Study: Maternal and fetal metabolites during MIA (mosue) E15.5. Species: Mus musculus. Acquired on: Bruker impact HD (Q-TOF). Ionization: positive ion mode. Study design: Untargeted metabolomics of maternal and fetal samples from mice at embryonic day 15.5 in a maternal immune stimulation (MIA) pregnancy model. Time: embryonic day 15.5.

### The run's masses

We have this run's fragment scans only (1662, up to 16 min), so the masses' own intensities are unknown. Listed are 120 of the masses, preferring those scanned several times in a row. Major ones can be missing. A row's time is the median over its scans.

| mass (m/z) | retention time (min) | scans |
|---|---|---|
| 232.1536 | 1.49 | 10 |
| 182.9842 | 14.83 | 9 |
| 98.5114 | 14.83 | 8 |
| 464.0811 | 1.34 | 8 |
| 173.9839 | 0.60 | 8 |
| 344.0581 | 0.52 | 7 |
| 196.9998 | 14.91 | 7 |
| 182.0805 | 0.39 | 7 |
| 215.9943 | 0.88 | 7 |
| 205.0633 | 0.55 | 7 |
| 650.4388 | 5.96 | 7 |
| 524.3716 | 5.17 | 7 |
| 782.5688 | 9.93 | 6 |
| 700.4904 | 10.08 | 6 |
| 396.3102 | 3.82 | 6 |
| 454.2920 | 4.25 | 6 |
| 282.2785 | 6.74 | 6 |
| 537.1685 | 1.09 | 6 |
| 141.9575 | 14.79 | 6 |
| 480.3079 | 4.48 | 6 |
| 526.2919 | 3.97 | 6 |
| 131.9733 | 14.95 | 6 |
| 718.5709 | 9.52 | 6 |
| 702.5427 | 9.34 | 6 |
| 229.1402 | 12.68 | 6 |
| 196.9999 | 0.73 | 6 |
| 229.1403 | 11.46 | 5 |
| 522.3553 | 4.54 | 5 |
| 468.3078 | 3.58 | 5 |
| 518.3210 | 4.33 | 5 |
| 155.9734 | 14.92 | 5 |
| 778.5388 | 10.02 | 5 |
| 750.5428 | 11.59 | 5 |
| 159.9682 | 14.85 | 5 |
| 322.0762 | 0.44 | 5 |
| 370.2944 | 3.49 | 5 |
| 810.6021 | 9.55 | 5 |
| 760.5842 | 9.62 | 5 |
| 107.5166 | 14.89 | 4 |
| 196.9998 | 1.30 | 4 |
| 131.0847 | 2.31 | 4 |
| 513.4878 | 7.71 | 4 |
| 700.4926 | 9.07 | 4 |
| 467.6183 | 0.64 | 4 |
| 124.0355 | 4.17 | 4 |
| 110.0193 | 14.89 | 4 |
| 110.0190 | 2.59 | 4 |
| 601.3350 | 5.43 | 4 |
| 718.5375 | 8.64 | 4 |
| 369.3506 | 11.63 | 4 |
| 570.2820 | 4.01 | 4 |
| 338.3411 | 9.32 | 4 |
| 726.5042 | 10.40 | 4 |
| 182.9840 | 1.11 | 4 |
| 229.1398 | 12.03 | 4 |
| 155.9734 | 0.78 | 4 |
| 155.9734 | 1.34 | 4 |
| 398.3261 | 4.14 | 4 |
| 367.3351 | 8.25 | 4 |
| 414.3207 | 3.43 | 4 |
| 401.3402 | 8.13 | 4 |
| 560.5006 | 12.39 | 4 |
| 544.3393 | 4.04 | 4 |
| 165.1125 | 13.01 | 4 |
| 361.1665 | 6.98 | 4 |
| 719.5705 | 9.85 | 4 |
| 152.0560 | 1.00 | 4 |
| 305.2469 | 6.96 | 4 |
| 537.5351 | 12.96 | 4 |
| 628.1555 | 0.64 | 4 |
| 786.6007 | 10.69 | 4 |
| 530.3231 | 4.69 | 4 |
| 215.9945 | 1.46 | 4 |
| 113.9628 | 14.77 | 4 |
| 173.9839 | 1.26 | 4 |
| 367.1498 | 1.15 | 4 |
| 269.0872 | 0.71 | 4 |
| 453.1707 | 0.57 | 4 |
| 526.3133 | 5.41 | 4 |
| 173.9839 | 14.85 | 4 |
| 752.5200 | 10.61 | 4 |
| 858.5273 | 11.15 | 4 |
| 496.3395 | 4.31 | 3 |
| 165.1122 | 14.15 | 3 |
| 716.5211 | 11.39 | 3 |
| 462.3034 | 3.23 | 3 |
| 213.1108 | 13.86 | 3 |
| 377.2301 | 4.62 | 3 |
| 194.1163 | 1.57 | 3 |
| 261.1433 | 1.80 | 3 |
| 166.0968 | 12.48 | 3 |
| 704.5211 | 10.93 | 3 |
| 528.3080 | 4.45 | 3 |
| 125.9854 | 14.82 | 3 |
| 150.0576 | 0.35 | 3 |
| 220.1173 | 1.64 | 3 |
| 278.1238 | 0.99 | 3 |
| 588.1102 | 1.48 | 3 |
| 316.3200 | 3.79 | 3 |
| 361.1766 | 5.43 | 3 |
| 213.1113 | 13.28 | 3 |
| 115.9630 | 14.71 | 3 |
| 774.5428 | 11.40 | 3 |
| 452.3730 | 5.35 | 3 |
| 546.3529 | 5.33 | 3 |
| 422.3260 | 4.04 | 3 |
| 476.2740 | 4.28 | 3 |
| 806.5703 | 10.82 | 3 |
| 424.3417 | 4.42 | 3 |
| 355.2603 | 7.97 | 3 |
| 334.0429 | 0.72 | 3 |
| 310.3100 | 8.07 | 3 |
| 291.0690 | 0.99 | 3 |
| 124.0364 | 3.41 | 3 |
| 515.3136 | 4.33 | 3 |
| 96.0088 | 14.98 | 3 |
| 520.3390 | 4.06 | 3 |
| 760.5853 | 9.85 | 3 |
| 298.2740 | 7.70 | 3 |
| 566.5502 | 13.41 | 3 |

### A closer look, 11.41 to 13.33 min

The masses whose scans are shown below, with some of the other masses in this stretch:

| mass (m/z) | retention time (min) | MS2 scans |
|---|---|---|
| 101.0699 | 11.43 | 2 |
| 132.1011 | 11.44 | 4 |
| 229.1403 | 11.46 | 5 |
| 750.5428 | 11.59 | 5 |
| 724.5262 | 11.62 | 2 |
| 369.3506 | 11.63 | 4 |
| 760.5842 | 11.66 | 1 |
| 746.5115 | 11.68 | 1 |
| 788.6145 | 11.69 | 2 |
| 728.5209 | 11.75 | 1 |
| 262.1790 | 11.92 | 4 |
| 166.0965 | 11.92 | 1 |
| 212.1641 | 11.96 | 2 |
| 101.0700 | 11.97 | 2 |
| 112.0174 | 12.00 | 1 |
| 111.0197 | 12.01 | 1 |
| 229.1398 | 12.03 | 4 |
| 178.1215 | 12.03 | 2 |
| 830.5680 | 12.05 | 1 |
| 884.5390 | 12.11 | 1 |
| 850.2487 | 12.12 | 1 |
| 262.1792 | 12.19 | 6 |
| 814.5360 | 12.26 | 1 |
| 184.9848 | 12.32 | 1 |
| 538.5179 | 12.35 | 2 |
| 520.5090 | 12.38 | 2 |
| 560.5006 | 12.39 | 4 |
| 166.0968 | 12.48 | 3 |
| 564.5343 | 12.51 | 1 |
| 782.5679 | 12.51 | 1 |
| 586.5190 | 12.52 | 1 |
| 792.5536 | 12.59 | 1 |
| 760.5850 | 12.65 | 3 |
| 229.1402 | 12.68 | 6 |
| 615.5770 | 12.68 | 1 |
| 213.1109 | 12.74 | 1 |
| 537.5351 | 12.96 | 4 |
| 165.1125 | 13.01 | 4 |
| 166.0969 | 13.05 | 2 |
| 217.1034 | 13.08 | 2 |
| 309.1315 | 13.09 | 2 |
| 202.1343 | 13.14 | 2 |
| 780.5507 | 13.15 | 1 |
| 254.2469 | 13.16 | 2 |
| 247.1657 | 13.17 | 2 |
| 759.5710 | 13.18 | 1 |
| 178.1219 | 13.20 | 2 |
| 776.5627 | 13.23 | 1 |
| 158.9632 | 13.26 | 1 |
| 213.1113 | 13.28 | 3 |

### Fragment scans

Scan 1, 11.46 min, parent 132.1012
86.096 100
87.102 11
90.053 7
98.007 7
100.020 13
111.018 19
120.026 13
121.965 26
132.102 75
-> C6H14NO2+; most likely C6H13NO2 as [M+H]+. No structure assigned. A better scan would help confirm this.
Peak assignments: 86.096: C5H12N+ (loss of CH2O2); 132.102: precursor
Structure candidates for C6H13NO2 [M+H]+, most likely first: Isoleucine, CCC(C)C(N)C(=O)O 0.13; Leucine, CC(C)CC(N)C(=O)O 0.04; not listed 0.83

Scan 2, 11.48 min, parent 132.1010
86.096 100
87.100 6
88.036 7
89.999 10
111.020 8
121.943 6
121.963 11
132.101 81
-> C6H14NO2+; most likely C6H13NO2 as [M+H]+. No structure assigned. A better scan would help confirm this.
Peak assignments: 86.096: C5H12N+ (loss of CH2O2); 132.101: precursor
Structure candidates for C6H13NO2 [M+H]+, most likely first: Isoleucine, CCC(C)C(N)C(=O)O 0.13; Leucine, CC(C)CC(N)C(=O)O 0.04; not listed 0.83

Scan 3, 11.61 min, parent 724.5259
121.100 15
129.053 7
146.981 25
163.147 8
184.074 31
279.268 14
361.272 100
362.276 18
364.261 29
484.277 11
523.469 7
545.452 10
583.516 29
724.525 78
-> C41H75NO7P+; most likely C41H74NO7P as [M+H]+. No structure assigned. Likely class: Glycerophospholipids.
Peak assignments: 121.100: C9H13+; 163.147: C12H19+; 279.268: C19H35O+; 361.272: C23H37O3+; 484.277: C25H43NO6P+; 523.469: C33H63O4+; 545.452: C35H61O4+; 583.516: C36H72O3P+; 724.525: precursor

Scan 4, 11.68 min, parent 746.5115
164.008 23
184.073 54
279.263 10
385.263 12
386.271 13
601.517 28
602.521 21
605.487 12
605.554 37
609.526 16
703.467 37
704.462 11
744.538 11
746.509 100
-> Tentative composition C41H74NNaO7P+. Another ion of the same compound would help confirm this.
Peak assignments: 164.008: C2H8NNaO4P+; 279.263: C17H36NaO+; 605.487: C39H66NaO3+; 703.467: C39H69NaO7P+ (loss of C2H5N); 704.462: C38H68NNaO7P+ (loss of C3H6); 746.509: precursor

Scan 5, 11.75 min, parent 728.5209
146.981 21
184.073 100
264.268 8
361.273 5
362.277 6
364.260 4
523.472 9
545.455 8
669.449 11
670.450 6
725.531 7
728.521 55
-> Composition C40H75NO8P+; not identified further. Likely class: Glycerophospholipids.
Peak assignments: 184.073: C5H15NO4P+; 264.268: C18H34N+; 361.273: C23H37O3+; 545.455: C35H61O4+; 669.449: C37H66O8P+ (loss of C3H9N); 728.521: precursor

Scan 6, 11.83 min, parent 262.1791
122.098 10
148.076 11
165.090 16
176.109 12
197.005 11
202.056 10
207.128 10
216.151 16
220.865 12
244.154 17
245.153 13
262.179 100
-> Tentative composition C16H24NO2+.

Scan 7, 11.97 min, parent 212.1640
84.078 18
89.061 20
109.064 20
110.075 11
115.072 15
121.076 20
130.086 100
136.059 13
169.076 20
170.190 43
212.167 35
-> C12H22NO2+; most likely C12H21NO2 as [M+H]+. No structure assigned.

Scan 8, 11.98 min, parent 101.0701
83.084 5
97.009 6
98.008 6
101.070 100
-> Tentative composition C4H9N2O+.

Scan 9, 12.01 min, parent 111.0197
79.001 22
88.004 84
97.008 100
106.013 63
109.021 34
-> Tentative composition C2H8O3P+. A better scan would help confirm this. Some main peaks are unassigned, so the spectrum may be mixed.

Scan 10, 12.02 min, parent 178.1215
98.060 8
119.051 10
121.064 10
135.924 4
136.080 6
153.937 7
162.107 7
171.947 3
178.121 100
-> Tentative composition C11H16NO+. A better scan would help confirm this.

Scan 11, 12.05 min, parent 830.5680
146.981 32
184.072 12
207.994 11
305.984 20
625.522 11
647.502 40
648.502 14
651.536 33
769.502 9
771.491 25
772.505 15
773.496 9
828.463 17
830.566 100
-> Tentatively the lipid PC 40:8 (C48H80NO8P, [M+H]+).
Peak assignments: 184.072: C5H15NO4P+; 647.502: C43H67O4+; 651.536: C46H69NO+•; 769.502: C45H72NO7P+•; 771.491: C45H72O8P+ (loss of C3H9N); 773.496: C44H72NO8P+•; 830.566: precursor

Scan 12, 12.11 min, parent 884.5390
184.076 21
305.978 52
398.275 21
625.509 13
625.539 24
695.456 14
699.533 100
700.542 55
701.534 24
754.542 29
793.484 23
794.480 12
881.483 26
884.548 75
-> [M+H]+ of PS 44:10, C50H78NO10P (rule-based lipid annotation).
Peak assignments: 625.539: C38H73O6+; 700.542: C43H75NO4P+; 884.548: precursor

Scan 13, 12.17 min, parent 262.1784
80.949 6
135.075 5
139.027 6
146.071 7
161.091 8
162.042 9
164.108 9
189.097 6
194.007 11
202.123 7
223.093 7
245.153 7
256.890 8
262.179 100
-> Tentative composition C16H24NO2+. A better scan would help confirm this.

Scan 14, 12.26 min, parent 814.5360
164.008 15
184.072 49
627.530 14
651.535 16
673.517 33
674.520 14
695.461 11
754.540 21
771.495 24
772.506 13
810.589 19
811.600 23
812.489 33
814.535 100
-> Tentative composition C45H78NNaO8P+.

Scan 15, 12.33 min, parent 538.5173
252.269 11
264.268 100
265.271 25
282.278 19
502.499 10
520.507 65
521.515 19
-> Level 3: Cer 18:1;O2/16:0 | C34H67NO3 | [M+H]+.
Peak assignments: 264.268: C18H34N+; 282.278: C18H36NO+; 520.507: C34H66NO2+ (loss of H2O)

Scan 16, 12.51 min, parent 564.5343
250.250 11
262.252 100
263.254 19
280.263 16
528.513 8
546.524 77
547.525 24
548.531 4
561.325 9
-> Tentative composition C36H70NO3+. The call may need more than this one scan.
Peak assignments: 262.252: C18H32N+; 280.263: C18H34NO+; 528.513: C36H66NO+ (loss of 2 H2O); 546.524: C36H68NO2+ (loss of H2O)

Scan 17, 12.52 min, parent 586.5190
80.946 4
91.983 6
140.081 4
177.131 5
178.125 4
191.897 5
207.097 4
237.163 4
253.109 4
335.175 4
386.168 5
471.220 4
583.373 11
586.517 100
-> Tentative composition C36H69NNaO3+. Another ion of the same compound would help confirm this.

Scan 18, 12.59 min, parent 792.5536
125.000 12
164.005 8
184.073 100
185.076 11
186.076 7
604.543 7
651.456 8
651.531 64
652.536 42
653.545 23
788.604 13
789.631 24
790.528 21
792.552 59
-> Composition C45H79NO8P+; not identified further. Likely class: Glycerophospholipids.
Peak assignments: 184.073: C5H15NO4P+; 651.531: C43H71O4+; 653.545: C43H73O4+; 792.552: precursor

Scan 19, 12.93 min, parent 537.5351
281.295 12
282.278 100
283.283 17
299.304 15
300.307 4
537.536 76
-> Tentatively N-[2-(hexadecanoylamino)ethyl]hexadecanamide, CCCCCCCCCCCCCCCC(=O)NCCNC(=O)CCCCCCCCCCCCCCC or a related isomer (C34H68N2O2, [M+H]+). Likely class: Fatty Acyls. A better scan would help confirm this.
Peak assignments: 281.295: C18H37N2+; 282.278: C18H36NO+; 299.304: C18H39N2O+; 537.536: precursor

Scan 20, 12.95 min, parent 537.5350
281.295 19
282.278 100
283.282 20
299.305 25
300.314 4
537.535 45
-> Tentatively N-[2-(hexadecanoylamino)ethyl]hexadecanamide, CCCCCCCCCCCCCCCC(=O)NCCNC(=O)CCCCCCCCCCCCCCC or a related isomer (C34H68N2O2, [M+H]+). Likely class: Fatty Acyls.
Peak assignments: 281.295: C18H37N2+; 282.278: C18H36NO+; 299.305: C18H39N2O+; 537.535: precursor

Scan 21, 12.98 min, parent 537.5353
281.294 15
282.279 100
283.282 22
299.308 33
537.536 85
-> Tentatively N-[2-(hexadecanoylamino)ethyl]hexadecanamide, CCCCCCCCCCCCCCCC(=O)NCCNC(=O)CCCCCCCCCCCCCCC or a related isomer (C34H68N2O2, [M+H]+). Likely class: Fatty Acyls. A better scan would help confirm this.
Peak assignments: 281.294: C18H37N2+; 282.279: C18H36NO+; 537.536: precursor

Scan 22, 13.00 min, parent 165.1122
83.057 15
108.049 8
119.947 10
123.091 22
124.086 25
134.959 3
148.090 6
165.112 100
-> Tentative composition C8H13N4+. A better scan would help confirm this.
Peak assignments: 123.091: C7H11N2+ (loss of CH2N2); 124.086: C6H10N3+ (loss of C2H3N); 165.112: precursor

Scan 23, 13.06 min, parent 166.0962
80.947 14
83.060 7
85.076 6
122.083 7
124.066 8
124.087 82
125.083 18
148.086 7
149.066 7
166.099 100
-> Low-mass fragments fit 148.086 C8H10N3+, 85.076 C4H9N2+, 83.060 C4H7N2+.

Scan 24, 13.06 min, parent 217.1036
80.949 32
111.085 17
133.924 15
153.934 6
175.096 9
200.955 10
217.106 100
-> Likely inorganic or metal-containing ion. A better scan would help confirm this.

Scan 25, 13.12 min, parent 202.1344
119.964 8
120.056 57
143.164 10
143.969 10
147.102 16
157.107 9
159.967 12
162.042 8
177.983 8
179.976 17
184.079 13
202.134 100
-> No annotation.

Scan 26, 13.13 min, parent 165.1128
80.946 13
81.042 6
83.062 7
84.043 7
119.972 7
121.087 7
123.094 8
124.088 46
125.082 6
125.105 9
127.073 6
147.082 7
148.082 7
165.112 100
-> Composition C8H13N4+; not identified further. A better scan would help confirm this.

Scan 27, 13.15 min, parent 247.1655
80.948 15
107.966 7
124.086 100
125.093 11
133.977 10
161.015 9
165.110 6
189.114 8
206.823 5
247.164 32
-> Tentative composition C12H19N6+. A better scan would help confirm this.
Peak assignments: 124.086: C6H10N3+; 247.164: precursor

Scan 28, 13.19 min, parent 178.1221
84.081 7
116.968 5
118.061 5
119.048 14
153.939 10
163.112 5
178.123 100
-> C11H16NO+; most likely C11H15NO as [M+H]+. No structure assigned.

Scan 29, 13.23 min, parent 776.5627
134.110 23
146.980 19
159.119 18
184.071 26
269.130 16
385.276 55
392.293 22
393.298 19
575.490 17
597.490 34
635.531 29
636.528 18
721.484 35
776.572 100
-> Not annotated.

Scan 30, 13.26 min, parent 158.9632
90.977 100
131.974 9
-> Likely salt cluster ion. A better scan would help confirm this.

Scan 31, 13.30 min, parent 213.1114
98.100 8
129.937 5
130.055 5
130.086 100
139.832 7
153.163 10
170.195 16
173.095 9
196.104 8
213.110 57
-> Unassigned.

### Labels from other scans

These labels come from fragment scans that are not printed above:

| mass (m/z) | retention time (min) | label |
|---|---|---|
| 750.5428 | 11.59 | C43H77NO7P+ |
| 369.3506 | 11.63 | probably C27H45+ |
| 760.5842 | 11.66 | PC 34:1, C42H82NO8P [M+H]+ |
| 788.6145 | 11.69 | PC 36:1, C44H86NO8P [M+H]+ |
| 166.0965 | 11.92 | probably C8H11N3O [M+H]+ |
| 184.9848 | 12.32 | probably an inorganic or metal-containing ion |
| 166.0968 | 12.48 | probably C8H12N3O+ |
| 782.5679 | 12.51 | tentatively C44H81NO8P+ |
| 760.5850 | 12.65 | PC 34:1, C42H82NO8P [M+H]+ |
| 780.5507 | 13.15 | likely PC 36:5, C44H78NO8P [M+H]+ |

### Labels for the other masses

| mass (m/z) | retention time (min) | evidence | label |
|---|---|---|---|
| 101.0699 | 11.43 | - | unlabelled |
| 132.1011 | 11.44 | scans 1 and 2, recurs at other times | probably C6H13NO2 [M+H]+ (perhaps background, or a peak's tail) |
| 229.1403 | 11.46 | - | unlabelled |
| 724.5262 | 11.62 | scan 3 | probably C41H74NO7P [M+H]+ |
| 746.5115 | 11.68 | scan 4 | tentatively C41H74NNaO7P+ |
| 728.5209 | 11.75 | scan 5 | C40H75NO8P+ |
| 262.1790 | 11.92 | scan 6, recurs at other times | tentatively C16H24NO2+ (perhaps background, or a peak's tail) |
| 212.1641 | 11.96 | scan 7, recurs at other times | probably C12H21NO2 [M+H]+ (perhaps background, or a peak's tail) |
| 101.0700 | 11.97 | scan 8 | tentatively C4H9N2O+ |
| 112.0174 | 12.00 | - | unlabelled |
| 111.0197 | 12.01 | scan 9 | tentatively C2H8O3P+ (the spectrum may be mixed) |
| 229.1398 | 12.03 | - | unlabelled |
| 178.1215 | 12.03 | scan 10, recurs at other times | tentatively C11H16NO+ (perhaps background, or a peak's tail) |
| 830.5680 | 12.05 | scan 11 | tentatively PC 40:8, C48H80NO8P [M+H]+ |
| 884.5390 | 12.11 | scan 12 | PS 44:10, C50H78NO10P [M+H]+ |
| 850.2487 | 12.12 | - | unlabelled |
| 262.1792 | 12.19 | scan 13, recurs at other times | tentatively C16H24NO2+ (perhaps background, or a peak's tail) |
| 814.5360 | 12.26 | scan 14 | tentatively C45H78NNaO8P+ |
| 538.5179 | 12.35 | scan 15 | Cer 18:1;O2/16:0, C34H67NO3 [M+H]+ |
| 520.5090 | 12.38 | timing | probably [M+H-H2O]+ of the molecule that gives 538.5179 (Cer 18:1;O2/16:0) |
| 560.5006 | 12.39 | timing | probably [M+Na]+ of the molecule that gives 538.5179 (Cer 18:1;O2/16:0) |
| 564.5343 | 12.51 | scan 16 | tentatively C36H70NO3+ |
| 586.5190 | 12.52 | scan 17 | tentatively C36H69NNaO3+ |
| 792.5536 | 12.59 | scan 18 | C45H79NO8P+ |
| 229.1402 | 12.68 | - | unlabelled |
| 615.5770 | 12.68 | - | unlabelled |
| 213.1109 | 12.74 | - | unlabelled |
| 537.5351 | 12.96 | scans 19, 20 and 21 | tentatively N-[2-(hexadecanoylamino)ethyl]hexadecanamide or an isomer, C34H68N2O2 [M+H]+, usually a lab contaminant |
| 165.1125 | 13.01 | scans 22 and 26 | tentatively C8H13N4+ |
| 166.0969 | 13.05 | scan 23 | unlabelled |
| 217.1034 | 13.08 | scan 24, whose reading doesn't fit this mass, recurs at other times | unlabelled (perhaps background, or a peak's tail) |
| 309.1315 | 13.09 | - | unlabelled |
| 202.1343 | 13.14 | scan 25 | unlabelled |
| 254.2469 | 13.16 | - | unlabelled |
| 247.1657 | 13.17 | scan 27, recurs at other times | tentatively C12H19N6+ (perhaps background, or a peak's tail) |
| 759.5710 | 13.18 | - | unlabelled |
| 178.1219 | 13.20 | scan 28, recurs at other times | probably C11H15NO [M+H]+ (perhaps background, or a peak's tail) |
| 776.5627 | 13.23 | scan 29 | unlabelled |
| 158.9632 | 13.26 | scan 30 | probably a salt cluster ion |
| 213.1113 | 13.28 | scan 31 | unlabelled |

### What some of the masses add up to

- At 12.35 min, 3 masses probably come from one molecule, Cer 18:1;O2/16:0 (C34H67NO3): 538.5179 [M+H]+, 560.5006 [M+Na]+ and 520.5090 [M+H-H2O]+.